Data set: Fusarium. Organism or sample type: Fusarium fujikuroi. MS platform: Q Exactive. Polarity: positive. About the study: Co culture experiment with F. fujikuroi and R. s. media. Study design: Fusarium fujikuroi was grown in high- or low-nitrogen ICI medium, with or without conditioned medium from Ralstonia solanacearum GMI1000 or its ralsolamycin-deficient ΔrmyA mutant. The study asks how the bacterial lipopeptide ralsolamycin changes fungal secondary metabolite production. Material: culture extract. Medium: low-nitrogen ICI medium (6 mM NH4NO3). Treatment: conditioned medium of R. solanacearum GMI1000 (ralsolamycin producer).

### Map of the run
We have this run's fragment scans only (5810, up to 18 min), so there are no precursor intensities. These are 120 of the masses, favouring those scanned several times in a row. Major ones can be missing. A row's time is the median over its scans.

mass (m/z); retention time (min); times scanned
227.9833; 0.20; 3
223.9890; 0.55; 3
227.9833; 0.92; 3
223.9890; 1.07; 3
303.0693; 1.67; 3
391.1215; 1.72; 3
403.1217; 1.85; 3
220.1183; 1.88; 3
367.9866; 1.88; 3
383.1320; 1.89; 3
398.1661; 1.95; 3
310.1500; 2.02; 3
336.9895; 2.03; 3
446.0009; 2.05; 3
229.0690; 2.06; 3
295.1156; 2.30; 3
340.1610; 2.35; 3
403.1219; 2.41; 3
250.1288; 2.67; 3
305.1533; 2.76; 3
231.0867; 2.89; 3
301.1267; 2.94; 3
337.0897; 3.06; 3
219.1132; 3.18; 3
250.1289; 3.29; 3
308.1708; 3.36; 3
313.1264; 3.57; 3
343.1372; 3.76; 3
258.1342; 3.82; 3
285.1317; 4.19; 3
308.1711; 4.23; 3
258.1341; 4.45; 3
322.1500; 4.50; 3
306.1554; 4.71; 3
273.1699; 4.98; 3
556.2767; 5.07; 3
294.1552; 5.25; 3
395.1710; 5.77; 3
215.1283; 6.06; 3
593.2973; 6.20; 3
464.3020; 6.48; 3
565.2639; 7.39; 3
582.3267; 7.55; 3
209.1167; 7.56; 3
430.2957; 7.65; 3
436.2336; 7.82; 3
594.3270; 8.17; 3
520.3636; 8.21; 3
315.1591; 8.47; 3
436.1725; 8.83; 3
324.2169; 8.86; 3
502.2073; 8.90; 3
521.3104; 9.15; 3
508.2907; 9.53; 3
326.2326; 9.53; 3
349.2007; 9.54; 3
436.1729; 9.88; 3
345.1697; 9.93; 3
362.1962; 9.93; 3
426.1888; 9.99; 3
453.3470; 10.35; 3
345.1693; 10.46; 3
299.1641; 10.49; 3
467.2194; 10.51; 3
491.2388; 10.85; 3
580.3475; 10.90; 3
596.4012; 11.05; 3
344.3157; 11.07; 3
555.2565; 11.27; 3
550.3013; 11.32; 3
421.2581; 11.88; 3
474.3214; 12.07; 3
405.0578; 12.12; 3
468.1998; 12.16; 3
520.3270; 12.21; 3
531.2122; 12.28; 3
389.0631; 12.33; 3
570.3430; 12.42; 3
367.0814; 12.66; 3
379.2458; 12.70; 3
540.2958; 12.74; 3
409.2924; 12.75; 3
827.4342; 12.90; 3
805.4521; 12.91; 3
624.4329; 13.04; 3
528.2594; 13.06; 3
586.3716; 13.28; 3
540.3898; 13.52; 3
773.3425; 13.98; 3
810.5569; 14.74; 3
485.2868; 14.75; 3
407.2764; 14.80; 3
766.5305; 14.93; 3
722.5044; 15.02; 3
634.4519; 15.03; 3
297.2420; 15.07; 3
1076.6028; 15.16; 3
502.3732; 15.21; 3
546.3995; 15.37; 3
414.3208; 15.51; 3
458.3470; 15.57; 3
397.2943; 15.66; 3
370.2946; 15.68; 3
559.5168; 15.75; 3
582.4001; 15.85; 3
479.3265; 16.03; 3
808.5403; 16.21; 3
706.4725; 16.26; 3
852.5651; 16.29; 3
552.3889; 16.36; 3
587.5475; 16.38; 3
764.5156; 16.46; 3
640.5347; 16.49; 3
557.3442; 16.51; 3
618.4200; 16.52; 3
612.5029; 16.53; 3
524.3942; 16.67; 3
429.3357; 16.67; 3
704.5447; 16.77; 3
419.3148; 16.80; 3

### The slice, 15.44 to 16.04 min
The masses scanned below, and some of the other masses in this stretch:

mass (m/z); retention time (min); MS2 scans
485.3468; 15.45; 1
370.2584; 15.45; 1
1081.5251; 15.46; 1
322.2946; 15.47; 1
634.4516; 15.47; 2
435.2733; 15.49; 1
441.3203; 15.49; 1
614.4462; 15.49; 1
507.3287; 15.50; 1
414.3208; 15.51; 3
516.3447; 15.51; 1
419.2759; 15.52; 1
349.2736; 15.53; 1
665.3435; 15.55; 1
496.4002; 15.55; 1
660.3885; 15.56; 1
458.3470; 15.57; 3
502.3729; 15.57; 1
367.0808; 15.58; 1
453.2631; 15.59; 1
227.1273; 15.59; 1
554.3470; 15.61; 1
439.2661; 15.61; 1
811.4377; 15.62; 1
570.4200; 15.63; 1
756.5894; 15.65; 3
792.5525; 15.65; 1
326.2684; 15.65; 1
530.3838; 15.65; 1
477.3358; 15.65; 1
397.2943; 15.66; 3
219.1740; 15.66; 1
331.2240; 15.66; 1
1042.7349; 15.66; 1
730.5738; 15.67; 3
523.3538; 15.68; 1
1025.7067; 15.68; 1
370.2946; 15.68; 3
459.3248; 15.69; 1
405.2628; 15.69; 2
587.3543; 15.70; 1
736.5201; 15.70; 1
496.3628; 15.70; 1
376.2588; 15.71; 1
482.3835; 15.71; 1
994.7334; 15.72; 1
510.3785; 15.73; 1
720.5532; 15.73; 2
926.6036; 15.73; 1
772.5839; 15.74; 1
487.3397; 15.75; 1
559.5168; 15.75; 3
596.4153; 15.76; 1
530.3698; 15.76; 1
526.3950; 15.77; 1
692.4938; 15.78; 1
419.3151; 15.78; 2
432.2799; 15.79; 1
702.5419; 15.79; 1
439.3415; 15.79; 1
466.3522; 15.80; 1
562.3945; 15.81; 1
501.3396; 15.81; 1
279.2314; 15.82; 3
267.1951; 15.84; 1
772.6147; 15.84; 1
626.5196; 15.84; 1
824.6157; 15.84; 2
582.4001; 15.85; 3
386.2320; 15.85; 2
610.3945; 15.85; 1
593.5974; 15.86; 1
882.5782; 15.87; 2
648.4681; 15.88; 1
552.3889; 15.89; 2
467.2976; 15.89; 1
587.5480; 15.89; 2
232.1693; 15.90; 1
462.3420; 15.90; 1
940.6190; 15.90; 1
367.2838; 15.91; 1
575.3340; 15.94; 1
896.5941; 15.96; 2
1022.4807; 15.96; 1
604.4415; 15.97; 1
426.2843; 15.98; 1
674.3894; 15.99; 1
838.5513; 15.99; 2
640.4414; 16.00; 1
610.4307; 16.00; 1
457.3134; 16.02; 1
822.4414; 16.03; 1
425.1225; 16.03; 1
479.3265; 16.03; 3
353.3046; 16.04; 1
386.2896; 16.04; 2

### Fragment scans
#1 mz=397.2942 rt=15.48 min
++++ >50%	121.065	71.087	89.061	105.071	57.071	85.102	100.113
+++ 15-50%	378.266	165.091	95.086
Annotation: Likely formula C23H40O5 ([M+H]+, ion C23H41O5+).
Ranked candidates for C23H40O5 [M+H]+: nonoxynol 4, CCCCCCCCCc1ccc(OCCOCCOCCOCCO)cc1: 47%; CCCCCCC(C)(C)c1ccc(OCCOCCOCCOCCO)cc1: 5%; other: 48%
Peaks: m/z 165.091 C10H13O2+; m/z 105.071 C8H9+; m/z 95.086 C7H11+; m/z 85.102 C6H13+; m/z 71.087 C5H11+; m/z 57.071 C4H9+

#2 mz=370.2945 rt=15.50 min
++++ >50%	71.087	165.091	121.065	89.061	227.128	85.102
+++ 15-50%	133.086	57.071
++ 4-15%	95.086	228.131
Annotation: Likely formula C21H36O4 ([M+NH4]+, ion C21H40NO4+).
Peaks: m/z 227.128 C12H19O4+; m/z 165.091 C10H13O2+; m/z 95.086 C7H11+; m/z 85.102 C6H13+; m/z 71.087 C5H11+; m/z 57.071 C4H9+

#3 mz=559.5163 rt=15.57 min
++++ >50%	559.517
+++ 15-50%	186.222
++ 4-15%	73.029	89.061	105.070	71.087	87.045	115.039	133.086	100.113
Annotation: Ion formula probably C34H68N2NaO2+. This ion alone may not settle the call.
Peaks: m/z 559.517 C34H68N2NaO2+ (precursor); m/z 186.222 C12H28N+; m/z 105.070 C8H9+; m/z 100.113 C6H14N+; m/z 87.045 C4H7O2+; m/z 73.029 C3H5O2+; m/z 71.087 C5H11+

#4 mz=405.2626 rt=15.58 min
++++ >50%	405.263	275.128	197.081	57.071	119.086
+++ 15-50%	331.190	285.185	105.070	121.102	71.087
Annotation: Ion formula probably C24H37O5+.
Peaks: m/z 405.263 C24H37O5+ (precursor); m/z 331.190 C20H27O4+ (loss of C4H10O); m/z 285.185 C19H25O2+; m/z 275.128 C16H19O4+; m/z 197.081 C10H13O4+; m/z 121.102 C9H13+; m/z 119.086 C9H11+; m/z 105.070 C8H9+; m/z 71.087 C5H11+; m/z 57.071 C4H9+

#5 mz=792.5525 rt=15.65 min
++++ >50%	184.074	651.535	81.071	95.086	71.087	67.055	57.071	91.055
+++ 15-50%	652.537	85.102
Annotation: Ion formula probably C45H79NO8P+.
Peaks: m/z 184.074 C5H15NO4P+; m/z 95.086 C7H11+; m/z 91.055 C7H7+; m/z 85.102 C6H13+; m/z 81.071 C6H9+; m/z 71.087 C5H11+; m/z 67.055 C5H7+; m/z 57.071 C4H9+

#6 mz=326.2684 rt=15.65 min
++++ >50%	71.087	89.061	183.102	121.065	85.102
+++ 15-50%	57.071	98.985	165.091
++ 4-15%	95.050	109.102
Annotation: Composition C19H36NO3+; not identified further.
Peaks: m/z 183.102 C10H15O3+; m/z 165.091 C10H13O2+; m/z 109.102 C8H13+; m/z 95.050 C6H7O+; m/z 85.102 C6H13+; m/z 71.087 C5H11+; m/z 57.071 C4H9+

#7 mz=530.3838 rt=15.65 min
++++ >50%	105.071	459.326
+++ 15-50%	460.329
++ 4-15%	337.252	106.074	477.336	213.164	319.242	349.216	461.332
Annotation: Likely formula C32H48O5 ([M+NH4]+, ion C32H52NO5+). Likely class: Steroids and steroid derivatives.
Ranked candidates for C32H48O5 [M+NH4]+: Cc1ccc(COC(=O)CCC(C)C2CCC3C4C(O)CC5CC(O)CCC5(C)C4CC(O)C23C)cc1: 17%; CC(CCC(=O)OCCc1ccccc1)C1CCC2C3C(O)CC4CC(O)CCC4(C)C3CC(O)C12C (in silico): 9%; other: 74%
Peaks: m/z 477.336 C32H45O3+ (loss of 2 H2O + NH3); m/z 459.326 C32H43O2+; m/z 337.252 C24H33O+; m/z 213.164 C16H21+; m/z 105.071 C8H9+

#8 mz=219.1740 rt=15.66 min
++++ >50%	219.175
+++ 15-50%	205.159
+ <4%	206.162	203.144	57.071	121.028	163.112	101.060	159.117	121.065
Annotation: Composition C15H23O+; not identified further.
Ranked candidates for C15H24O2 [M+H-H2O]+: 2,6-di-tert-butyl-4-methoxyphenol, COc1cc(C(C)(C)C)c(O)c(C(C)(C)C)c1: 12%; 3,5-Di-tert-butyl-4-hydroxybenzyl alcohol, CC(C)(C)c1cc(CO)cc(C(C)(C)C)c1O: 10%; other: 78%
Peaks: m/z 219.175 C15H23O+ (precursor); m/z 205.159 C14H21O+ (loss of CH2); m/z 203.144 C14H19O+ (loss of CH4); m/z 163.112 C11H15O+ (loss of C4H8); m/z 159.117 C12H15+ (loss of C3H8O); m/z 57.071 C4H9+

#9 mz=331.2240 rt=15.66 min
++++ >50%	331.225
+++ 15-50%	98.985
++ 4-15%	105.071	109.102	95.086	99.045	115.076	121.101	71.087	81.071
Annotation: Composition C19H32NaO3+; not identified further. This ion alone may not settle the call.
Peaks: m/z 331.225 C19H32NaO3+ (precursor); m/z 121.101 C9H13+; m/z 115.076 C6H11O2+; m/z 109.102 C8H13+; m/z 105.071 C8H9+; m/z 99.045 C5H7O2+; m/z 95.086 C7H11+; m/z 81.071 C6H9+; m/z 71.087 C5H11+

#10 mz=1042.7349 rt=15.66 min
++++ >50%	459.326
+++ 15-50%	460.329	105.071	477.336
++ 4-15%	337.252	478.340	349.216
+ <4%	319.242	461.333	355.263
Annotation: Elutes with scan 7, and together they fit one molecule, C32H48O5, as [M+NH4]+ there and [2M+NH4]+ here. The ion is then C64H100NO10+.
Peaks: m/z 477.336 C32H45O3+; m/z 459.326 C32H43O2+; m/z 349.216 C24H29O2+; m/z 337.252 C24H33O+; m/z 105.071 C8H9+

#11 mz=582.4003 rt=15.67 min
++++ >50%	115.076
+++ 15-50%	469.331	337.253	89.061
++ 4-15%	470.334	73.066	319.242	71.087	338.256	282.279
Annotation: Likely formula C32H52O8 ([M+NH4]+, ion C32H56NO8+). This ion alone may not settle the call.
Peaks: m/z 469.331 C30H45O4+; m/z 319.242 C24H31+; m/z 282.279 C18H36NO+; m/z 115.076 C6H11O2+; m/z 73.066 C4H9O+; m/z 71.087 C5H11+

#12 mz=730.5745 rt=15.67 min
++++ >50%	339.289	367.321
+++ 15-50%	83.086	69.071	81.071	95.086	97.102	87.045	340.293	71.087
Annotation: Composition C41H81NO7P+; not identified further.
Peaks: m/z 367.321 C23H43O3+; m/z 339.289 C21H39O3+; m/z 97.102 C7H13+; m/z 95.086 C7H11+; m/z 87.045 C4H7O2+; m/z 83.086 C6H11+; m/z 81.071 C6H9+; m/z 71.087 C5H11+; m/z 69.071 C5H9+

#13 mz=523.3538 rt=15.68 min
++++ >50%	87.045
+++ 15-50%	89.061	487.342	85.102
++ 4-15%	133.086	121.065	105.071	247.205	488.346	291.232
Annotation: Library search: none. No formula scored well. Low-mass fragments fit 133.086 C6H13O3+, 105.071 C8H9+, 89.061 C4H9O2+, 87.045 C4H7O2+, 85.102 C6H13+. Possible markers: 89.061 (polyethylene glycol unit).

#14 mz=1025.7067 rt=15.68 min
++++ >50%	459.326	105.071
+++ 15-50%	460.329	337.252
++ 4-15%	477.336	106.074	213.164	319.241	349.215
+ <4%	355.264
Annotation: Appears at about the same time as scan 7, and the two masses fit one molecule, C32H48O5, as [M+NH4]+ there and [2M+H]+ here. That would make the ion C64H97O10+.
Ranked candidates for C32H48O5 [2M+H]+: CC(CCC(=O)OCCc1ccccc1)C1CCC2C3C(O)CC4CC(O)CCC4(C)C3CC(O)C12C (in silico): 12%; Cc1ccc(COC(=O)CCC(C)C2CCC3C4C(O)CC5CC(O)CCC5(C)C4CC(O)C23C)cc1: 6%; other: 82%
Peaks: m/z 477.336 C32H45O3+; m/z 459.326 C32H43O2+; m/z 337.252 C24H33O+; m/z 213.164 C16H21+; m/z 105.071 C8H9+

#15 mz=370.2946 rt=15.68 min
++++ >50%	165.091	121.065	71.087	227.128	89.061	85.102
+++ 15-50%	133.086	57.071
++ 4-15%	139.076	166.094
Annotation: Likely formula C21H36O4 ([M+NH4]+, ion C21H40NO4+). Likely class: Phenol ethers.
Ranked candidates for C21H36O4 [M+NH4]+: CCCCCCC(C)(C)c1ccc(OCCOCCOCCO)cc1: 29%; other: 71%
Peaks: m/z 227.128 C12H19O4+; m/z 165.091 C10H13O2+; m/z 139.076 C8H11O2+; m/z 85.102 C6H13+; m/z 71.087 C5H11+; m/z 57.071 C4H9+

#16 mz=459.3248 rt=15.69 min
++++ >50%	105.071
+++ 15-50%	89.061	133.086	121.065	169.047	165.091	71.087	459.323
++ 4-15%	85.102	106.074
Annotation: Ion formula probably C32H43O2+. This ion alone may not settle the call.
Peaks: m/z 459.323 C32H43O2+ (precursor); m/z 165.091 C10H13O2+; m/z 105.071 C8H9+; m/z 85.102 C6H13+; m/z 71.087 C5H11+

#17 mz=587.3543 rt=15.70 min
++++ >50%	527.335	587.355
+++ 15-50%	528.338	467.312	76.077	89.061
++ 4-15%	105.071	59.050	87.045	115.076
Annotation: Likely formula C32H52O8 ([M+Na]+, ion C32H52NaO8+). Likely class: Steroids and steroid derivatives.
Peaks: m/z 587.355 C32H52NaO8+ (precursor); m/z 527.335 C30H48NaO6+ (loss of C2H4O2); m/z 115.076 C6H11O2+; m/z 105.071 C8H9+; m/z 87.045 C4H7O2+; m/z 59.050 C3H7O+

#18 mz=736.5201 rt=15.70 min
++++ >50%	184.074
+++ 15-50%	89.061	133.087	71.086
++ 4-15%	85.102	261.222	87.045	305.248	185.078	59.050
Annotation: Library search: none. No formula scored well. Low-mass fragments fit 133.087 C6H13O3+, 89.061 C4H9O2+, 87.045 C4H7O2+, 85.102 C6H13+, 71.086 C5H11+. Possible markers: 133.087 (polyethylene glycol unit), 89.061 (polyethylene glycol unit).

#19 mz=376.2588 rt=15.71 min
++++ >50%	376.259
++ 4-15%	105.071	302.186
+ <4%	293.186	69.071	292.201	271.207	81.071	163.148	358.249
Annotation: Ion formula probably C21H34N3O3+.
Peaks: m/z 376.259 C21H34N3O3+ (precursor); m/z 358.249 C21H32N3O2+ (loss of H2O); m/z 302.186 C17H24N3O2+ (loss of C4H10O); m/z 293.186 C16H25N2O3+ (loss of C5H9N); m/z 292.201 C16H26N3O2+ (loss of C5H8O); m/z 271.207 C19H27O+; m/z 163.148 C12H19+; m/z 105.071 C8H9+; m/z 81.071 C6H9+; m/z 69.071 C5H9+

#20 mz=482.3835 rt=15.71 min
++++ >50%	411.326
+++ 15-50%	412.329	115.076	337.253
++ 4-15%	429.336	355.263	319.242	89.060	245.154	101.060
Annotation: Tentatively CC(CCC(=O)OC(C)(C)C)C1CCC2C3C(O)CC4CC(O)CCC4(C)C3CC(O)C12C or a related isomer (C28H48O5, [M+NH4]+).
Peaks: m/z 429.336 C28H45O3+ (loss of 2 H2O + NH3); m/z 411.326 C28H43O2+; m/z 245.154 C16H21O2+; m/z 115.076 C6H11O2+; m/z 101.060 C5H9O2+

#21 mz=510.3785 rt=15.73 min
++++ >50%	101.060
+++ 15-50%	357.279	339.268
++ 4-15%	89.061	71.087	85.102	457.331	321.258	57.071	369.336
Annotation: Likely formula C29H48O6 ([M+NH4]+, ion C29H52NO6+).
Peaks: m/z 457.331 C29H45O4+ (loss of 2 H2O + NH3); m/z 369.336 C23H45O3+; m/z 101.060 C5H9O2+; m/z 85.102 C6H13+; m/z 71.087 C5H11+; m/z 57.071 C4H9+

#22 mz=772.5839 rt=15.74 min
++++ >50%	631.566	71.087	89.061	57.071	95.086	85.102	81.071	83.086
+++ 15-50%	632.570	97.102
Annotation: Composition C43H83NO8P+; not identified further. Likely class: Glycerophospholipids.
Peaks: m/z 631.566 C41H75O4+; m/z 97.102 C7H13+; m/z 95.086 C7H11+; m/z 85.102 C6H13+; m/z 83.086 C6H11+; m/z 81.071 C6H9+; m/z 71.087 C5H11+; m/z 57.071 C4H9+

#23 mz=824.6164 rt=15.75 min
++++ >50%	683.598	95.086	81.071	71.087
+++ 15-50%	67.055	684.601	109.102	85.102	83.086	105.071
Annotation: Composition C47H87NO8P+; not identified further.
Peaks: m/z 683.598 C45H79O4+; m/z 109.102 C8H13+; m/z 105.071 C8H9+; m/z 95.086 C7H11+; m/z 85.102 C6H13+; m/z 83.086 C6H11+; m/z 81.071 C6H9+; m/z 71.087 C5H11+; m/z 67.055 C5H7+

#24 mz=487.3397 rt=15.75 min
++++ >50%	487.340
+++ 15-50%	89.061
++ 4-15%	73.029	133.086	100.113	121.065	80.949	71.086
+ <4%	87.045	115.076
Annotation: Elutes with scan 20, and the two masses fit one molecule, C28H48O5, as [M+NH4]+ there and [M+Na]+ here. Going by this scan only: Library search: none. No formula scored well. Low-mass fragments fit 133.086 C6H13O3+, 100.113 C6H14N+, 89.061 C4H9O2+, 87.045 C4H7O2+, 73.029 C3H5O2+, 71.086 C5H11+. Possible markers: 133.086 (polyethylene glycol unit), 89.061 (polyethylene glycol unit).

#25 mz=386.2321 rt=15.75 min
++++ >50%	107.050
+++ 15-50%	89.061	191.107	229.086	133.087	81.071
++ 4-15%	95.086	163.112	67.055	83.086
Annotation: Likely formula C23H28O4 ([M+NH4]+, ion C23H32NO4+).
Ranked candidates for C23H28O4 [M+NH4]+: CC(C)(C)c1cc(C=O)cc(Cc2cc(C=O)cc(C(C)(C)C)c2O)c1O: 10%; CC(C)(C)c1cc(Cc2cc(C=O)c(O)c(C(C)(C)C)c2)cc(C=O)c1O: 5%; other: 85%
Peaks: m/z 229.086 C14H13O3+; m/z 191.107 C12H15O2+; m/z 163.112 C11H15O+; m/z 107.050 C7H7O+; m/z 95.086 C7H11+; m/z 83.086 C6H11+; m/z 81.071 C6H9+; m/z 67.055 C5H7+

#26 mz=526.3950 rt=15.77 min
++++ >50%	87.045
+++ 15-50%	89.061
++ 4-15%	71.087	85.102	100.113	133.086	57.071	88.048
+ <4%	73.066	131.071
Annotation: Likely formula C26H52O9 ([M+NH4]+, ion C26H56NO9+).
Ranked candidates for C26H52O9 [M+NH4]+: CCCCCCCCCCOCCOCCOCCOCCOCCOCCOCCOC(C)=O: 50%; other: 50%
Peaks: m/z 133.086 C6H13O3+; m/z 89.061 C4H9O2+; m/z 87.045 C4H7O2+; m/z 85.102 C6H13+; m/z 71.087 C5H11+; m/z 57.071 C4H9+

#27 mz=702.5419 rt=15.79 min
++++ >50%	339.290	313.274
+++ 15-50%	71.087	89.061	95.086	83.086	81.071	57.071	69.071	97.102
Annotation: Composition C39H77NO7P+; not identified further.
Peaks: m/z 339.290 C21H39O3+; m/z 313.274 C19H37O3+; m/z 97.102 C7H13+; m/z 95.086 C7H11+; m/z 83.086 C6H11+; m/z 81.071 C6H9+; m/z 71.087 C5H11+; m/z 69.071 C5H9+; m/z 57.071 C4H9+

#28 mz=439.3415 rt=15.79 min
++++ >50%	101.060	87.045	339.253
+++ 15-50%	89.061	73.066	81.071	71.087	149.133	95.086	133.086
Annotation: Ion formula probably C26H47O5+.
Peaks: m/z 339.253 C20H35O4+; m/z 149.133 C11H17+; m/z 101.060 C5H9O2+; m/z 95.086 C7H11+; m/z 87.045 C4H7O2+; m/z 81.071 C6H9+; m/z 73.066 C4H9O+; m/z 71.087 C5H11+

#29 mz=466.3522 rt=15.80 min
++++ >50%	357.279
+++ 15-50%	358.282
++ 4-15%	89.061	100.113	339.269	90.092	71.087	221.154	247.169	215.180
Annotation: Likely formula C27H44O5 ([M+NH4]+, ion C27H48NO5+).
Peaks: m/z 357.279 C24H37O2+; m/z 339.269 C24H35O+; m/z 247.169 C16H23O2+; m/z 221.154 C14H21O2+; m/z 215.180 C16H23+; m/z 71.087 C5H11+

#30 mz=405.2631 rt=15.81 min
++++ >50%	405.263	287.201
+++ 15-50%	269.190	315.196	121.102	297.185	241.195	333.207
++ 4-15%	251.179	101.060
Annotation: Composition C24H37O5+; not identified further. Likely class: Prenol lipids.
Peaks: m/z 405.263 C24H37O5+ (precursor); m/z 333.207 C20H29O4+ (loss of C4H8O); m/z 315.196 C20H27O3+ (loss of C4H10O2); m/z 287.201 C19H27O2+; m/z 269.190 C19H25O+; m/z 241.195 C18H25+; m/z 121.102 C9H13+; m/z 101.060 C5H9O2+

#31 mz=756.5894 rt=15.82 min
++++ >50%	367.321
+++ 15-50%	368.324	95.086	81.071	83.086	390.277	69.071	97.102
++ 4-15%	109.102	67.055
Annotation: Likely formula C43H82NO7P ([M+H]+, ion C43H83NO7P+).
Peaks: m/z 390.277 C20H41NO4P+; m/z 367.321 C23H43O3+; m/z 109.102 C8H13+; m/z 97.102 C7H13+; m/z 95.086 C7H11+; m/z 83.086 C6H11+; m/z 81.071 C6H9+; m/z 69.071 C5H9+; m/z 67.055 C5H7+

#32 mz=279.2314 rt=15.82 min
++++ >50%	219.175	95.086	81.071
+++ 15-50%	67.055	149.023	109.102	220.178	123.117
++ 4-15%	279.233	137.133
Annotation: Composition C18H31O2+; not identified further.
Peaks: m/z 279.233 C18H31O2+ (precursor); m/z 219.175 C15H23O+ (loss of C3H8O); m/z 137.133 C10H17+; m/z 123.117 C9H15+; m/z 109.102 C8H13+; m/z 95.086 C7H11+; m/z 81.071 C6H9+; m/z 67.055 C5H7+

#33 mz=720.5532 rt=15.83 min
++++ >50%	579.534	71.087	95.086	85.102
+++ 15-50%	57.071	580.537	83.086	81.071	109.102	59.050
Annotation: Composition C39H79NO8P+; not identified further. Likely class: Glycerophospholipids.
Peaks: m/z 579.534 C37H71O4+; m/z 109.102 C8H13+; m/z 95.086 C7H11+; m/z 85.102 C6H13+; m/z 83.086 C6H11+; m/z 81.071 C6H9+; m/z 71.087 C5H11+; m/z 59.050 C3H7O+; m/z 57.071 C4H9+

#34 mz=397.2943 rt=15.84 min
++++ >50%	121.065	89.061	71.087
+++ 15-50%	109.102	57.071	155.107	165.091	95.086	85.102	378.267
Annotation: Likely formula C23H40O5 ([M+H]+, ion C23H41O5+).
Ranked candidates for C23H40O5 [M+H]+: nonoxynol 4, CCCCCCCCCc1ccc(OCCOCCOCCOCCO)cc1: 47%; CCCCCCC(C)(C)c1ccc(OCCOCCOCCOCCO)cc1: 5%; other: 48%
Peaks: m/z 165.091 C10H13O2+; m/z 155.107 C9H15O2+; m/z 109.102 C8H13+; m/z 95.086 C7H11+; m/z 85.102 C6H13+; m/z 71.087 C5H11+; m/z 57.071 C4H9+

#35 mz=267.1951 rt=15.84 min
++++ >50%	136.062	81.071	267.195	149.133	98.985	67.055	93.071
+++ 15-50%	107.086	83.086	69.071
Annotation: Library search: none. No formula scored well. Low-mass fragments fit 149.133 C11H17+, 107.086 C8H11+, 93.071 C7H9+, 83.086 C6H11+, 81.071 C6H9+, 69.071 C5H9+, 67.055 C5H7+.

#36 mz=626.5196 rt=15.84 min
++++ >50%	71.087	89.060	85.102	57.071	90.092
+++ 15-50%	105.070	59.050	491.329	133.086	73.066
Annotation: Composition C33H72NO9+; not identified further.
Peaks: m/z 105.070 C8H9+; m/z 85.102 C6H13+; m/z 73.066 C4H9O+; m/z 71.087 C5H11+; m/z 59.050 C3H7O+; m/z 57.071 C4H9+

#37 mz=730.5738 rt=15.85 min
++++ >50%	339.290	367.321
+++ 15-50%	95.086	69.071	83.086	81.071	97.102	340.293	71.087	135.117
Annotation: Composition C41H81NO7P+; not identified further.
Peaks: m/z 367.321 C23H43O3+; m/z 339.290 C21H39O3+; m/z 135.117 C10H15+; m/z 97.102 C7H13+; m/z 95.086 C7H11+; m/z 83.086 C6H11+; m/z 81.071 C6H9+; m/z 71.087 C5H11+; m/z 69.071 C5H9+

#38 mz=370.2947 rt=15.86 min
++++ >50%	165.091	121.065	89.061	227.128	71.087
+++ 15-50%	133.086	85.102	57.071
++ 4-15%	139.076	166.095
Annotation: Likely formula C21H36O4 ([M+NH4]+, ion C21H40NO4+).
Ranked candidates for C21H36O4 [M+NH4]+: CCCCCCC(C)(C)c1ccc(OCCOCCOCCO)cc1: 29%; other: 71%
Peaks: m/z 227.128 C12H19O4+; m/z 165.091 C10H13O2+; m/z 139.076 C8H11O2+; m/z 85.102 C6H13+; m/z 71.087 C5H11+; m/z 57.071 C4H9+

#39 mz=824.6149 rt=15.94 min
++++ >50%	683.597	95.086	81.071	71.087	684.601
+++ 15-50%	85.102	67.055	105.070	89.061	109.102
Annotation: Composition C47H87NO8P+; not identified further.
Peaks: m/z 683.597 C45H79O4+; m/z 109.102 C8H13+; m/z 105.070 C8H9+; m/z 95.086 C7H11+; m/z 85.102 C6H13+; m/z 81.071 C6H9+; m/z 71.087 C5H11+; m/z 67.055 C5H7+

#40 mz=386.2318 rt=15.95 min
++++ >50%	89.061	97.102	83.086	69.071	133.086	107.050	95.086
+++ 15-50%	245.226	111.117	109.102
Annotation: Likely formula C23H28O4 ([M+NH4]+, ion C23H32NO4+).
Ranked candidates for C23H28O4 [M+NH4]+: CC(C)(C)c1cc(C=O)cc(Cc2cc(C=O)cc(C(C)(C)C)c2O)c1O: 10%; CC(C)(C)c1cc(Cc2cc(C=O)c(O)c(C(C)(C)C)c2)cc(C=O)c1O: 5%; other: 85%
Peaks: m/z 245.226 C18H29+; m/z 111.117 C8H15+; m/z 109.102 C8H13+; m/z 107.050 C7H7O+; m/z 97.102 C7H13+; m/z 95.086 C7H11+; m/z 83.086 C6H11+; m/z 69.071 C5H9+

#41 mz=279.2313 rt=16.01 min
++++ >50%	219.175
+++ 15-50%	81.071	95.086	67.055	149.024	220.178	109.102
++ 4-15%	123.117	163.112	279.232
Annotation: Composition C18H31O2+; not identified further.
Peaks: m/z 279.232 C18H31O2+ (precursor); m/z 219.175 C15H23O+ (loss of C3H8O); m/z 163.112 C11H15O+; m/z 123.117 C9H15+; m/z 109.102 C8H13+; m/z 95.086 C7H11+; m/z 81.071 C6H9+; m/z 67.055 C5H7+

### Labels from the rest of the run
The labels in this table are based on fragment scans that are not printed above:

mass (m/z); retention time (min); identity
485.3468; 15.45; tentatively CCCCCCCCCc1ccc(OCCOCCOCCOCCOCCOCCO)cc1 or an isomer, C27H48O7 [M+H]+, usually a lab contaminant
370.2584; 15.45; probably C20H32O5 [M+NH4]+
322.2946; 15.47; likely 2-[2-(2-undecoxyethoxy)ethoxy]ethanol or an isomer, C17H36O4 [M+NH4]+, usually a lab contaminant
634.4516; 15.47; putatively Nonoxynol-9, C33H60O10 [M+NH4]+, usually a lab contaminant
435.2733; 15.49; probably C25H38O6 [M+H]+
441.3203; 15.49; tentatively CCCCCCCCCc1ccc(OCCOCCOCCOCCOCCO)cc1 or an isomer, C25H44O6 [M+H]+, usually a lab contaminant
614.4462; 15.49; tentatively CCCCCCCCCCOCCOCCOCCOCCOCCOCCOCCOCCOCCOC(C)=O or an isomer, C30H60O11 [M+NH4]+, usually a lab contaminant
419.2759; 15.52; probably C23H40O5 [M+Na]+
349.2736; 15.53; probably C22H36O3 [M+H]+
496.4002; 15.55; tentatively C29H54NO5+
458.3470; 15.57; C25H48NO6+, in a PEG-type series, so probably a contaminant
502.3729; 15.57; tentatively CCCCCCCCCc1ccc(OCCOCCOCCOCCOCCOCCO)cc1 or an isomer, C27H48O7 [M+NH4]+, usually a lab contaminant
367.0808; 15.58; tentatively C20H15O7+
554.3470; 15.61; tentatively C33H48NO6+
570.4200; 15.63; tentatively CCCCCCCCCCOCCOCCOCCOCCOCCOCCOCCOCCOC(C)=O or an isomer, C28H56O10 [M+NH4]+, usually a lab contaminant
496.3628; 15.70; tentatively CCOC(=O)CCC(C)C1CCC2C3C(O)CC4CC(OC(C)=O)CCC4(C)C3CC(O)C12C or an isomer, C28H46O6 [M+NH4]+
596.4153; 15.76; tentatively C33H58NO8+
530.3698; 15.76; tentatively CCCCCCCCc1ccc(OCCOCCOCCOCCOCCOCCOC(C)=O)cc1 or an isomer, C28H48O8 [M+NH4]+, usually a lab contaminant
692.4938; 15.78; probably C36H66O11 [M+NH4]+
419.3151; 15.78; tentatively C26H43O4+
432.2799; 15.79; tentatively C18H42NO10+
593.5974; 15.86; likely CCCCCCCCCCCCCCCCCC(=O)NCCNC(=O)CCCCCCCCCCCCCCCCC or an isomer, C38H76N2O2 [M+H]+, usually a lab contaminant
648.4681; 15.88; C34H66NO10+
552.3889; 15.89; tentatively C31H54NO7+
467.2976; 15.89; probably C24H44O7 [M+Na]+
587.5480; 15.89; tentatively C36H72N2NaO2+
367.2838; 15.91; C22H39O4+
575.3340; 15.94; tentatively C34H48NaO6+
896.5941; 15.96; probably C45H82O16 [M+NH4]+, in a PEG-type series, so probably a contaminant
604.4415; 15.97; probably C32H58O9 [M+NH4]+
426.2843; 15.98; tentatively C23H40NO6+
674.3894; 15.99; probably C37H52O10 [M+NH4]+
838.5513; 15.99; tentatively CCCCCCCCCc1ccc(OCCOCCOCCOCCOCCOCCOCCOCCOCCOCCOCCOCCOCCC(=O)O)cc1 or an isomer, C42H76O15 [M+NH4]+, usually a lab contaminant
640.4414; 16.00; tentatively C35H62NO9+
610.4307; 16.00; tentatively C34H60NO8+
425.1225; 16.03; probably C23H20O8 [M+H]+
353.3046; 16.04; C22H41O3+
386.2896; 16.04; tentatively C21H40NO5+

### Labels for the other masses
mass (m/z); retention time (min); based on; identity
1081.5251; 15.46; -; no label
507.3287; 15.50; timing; probably [M+Na]+ of the molecule that gives 485.3468 (tentatively CCCCCCCCCc1ccc(OCCOCCOCCOCCOCCOCCO)cc1 or an isomer), usually a lab contaminant
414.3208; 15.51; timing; probably [M+NH4]+ of the molecule that gives 419.2759 (C23H40O5)
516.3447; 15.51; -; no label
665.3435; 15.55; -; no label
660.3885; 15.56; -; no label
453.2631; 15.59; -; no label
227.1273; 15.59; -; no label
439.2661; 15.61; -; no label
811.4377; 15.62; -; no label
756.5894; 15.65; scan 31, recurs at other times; probably C43H82NO7P [M+H]+ (perhaps background, or a peak's tail)
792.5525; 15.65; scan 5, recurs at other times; tentatively C45H79NO8P+ (perhaps background, or a peak's tail)
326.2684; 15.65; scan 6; C19H36NO3+
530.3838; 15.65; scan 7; probably C32H48O5 [M+NH4]+
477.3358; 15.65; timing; probably [M+H-2H2O]+ of the molecule that gives 530.3838 (C32H48O5)
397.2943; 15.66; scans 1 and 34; probably C23H40O5 [M+H]+
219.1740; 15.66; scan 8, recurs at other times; C15H23O+ (perhaps background, or a peak's tail)
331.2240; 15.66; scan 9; probably C19H32NaO3+
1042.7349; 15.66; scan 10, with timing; probably [2M+NH4]+ of the molecule that gives 530.3838 (C32H48O5)
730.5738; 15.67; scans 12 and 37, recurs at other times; C41H81NO7P+ (perhaps background, or a peak's tail)
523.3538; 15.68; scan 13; no label
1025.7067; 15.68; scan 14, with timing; probably [2M+H]+ of the molecule that gives 530.3838 (C32H48O5)
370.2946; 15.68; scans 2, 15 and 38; probably C21H36O4 [M+NH4]+, in a PEG-type series, so probably a contaminant
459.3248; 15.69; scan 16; tentatively C32H43O2+
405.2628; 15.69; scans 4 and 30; tentatively C24H37O5+
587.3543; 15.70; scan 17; probably C32H52O8 [M+Na]+
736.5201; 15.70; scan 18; no label
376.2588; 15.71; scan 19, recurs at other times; tentatively C21H34N3O3+ (perhaps background, or a peak's tail)
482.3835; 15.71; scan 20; tentatively CC(CCC(=O)OC(C)(C)C)C1CCC2C3C(O)CC4CC(O)CCC4(C)C3CC(O)C12C or an isomer, C28H48O5 [M+NH4]+
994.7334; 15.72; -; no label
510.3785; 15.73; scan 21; probably C29H48O6 [M+NH4]+
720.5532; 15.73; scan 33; C39H79NO8P+
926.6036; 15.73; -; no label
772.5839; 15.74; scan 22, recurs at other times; C43H83NO8P+ (perhaps background, or a peak's tail)
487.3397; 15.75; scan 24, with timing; probably [M+Na]+ of the molecule that gives 482.3835 (C28H48O5)
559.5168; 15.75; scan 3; tentatively C34H68N2NaO2+
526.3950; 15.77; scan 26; probably C26H52O9 [M+NH4]+
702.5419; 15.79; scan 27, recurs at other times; C39H77NO7P+ (perhaps background, or a peak's tail)
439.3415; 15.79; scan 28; tentatively C26H47O5+
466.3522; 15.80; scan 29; probably C27H44O5 [M+NH4]+
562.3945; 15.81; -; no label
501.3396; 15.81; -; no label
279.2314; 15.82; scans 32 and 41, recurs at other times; C18H31O2+ (perhaps background, or a peak's tail)
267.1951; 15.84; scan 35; no label
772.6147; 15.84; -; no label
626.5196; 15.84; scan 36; C33H72NO9+
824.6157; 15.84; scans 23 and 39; C47H87NO8P+
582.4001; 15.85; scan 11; probably C32H52O8 [M+NH4]+
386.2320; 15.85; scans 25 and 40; probably C23H28O4 [M+NH4]+
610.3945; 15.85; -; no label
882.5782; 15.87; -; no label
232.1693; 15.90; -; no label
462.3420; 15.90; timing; probably [M+NH4]+ of the molecule that gives 467.2976 (C24H44O7)
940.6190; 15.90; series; probably an ethoxylated polymer, in a series 44.026 Da apart in neutral mass
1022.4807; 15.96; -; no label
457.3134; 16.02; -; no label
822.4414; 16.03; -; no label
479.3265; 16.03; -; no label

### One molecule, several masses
- At 15.45 min, 2 masses probably come from one molecule, tentatively CCCCCCCCCc1ccc(OCCOCCOCCOCCOCCOCCO)cc1 or an isomer (C27H48O7), usually a lab contaminant: 485.3468 [M+H]+ and 507.3287 [M+Na]+.
- At 15.52 min, 2 masses probably come from one molecule, C23H40O5: 419.2759 [M+Na]+ and 414.3208 [M+NH4]+.
- At 15.65 min, 4 masses probably come from one molecule, C32H48O5: 530.3838 [M+NH4]+, 477.3358 [M+H-2H2O]+, 1025.7067 [2M+H]+ and 1042.7349 [2M+NH4]+.
- At 15.71 min, 2 masses probably come from one molecule, tentatively CC(CCC(=O)OC(C)(C)C)C1CCC2C3C(O)CC4CC(O)CCC4(C)C3CC(O)C12C or an isomer (C28H48O5): 482.3835 [M+NH4]+ and 487.3397 [M+Na]+.
- At 15.89 min, 2 masses probably come from one molecule, C24H44O7: 467.2976 [M+Na]+ and 462.3420 [M+NH4]+.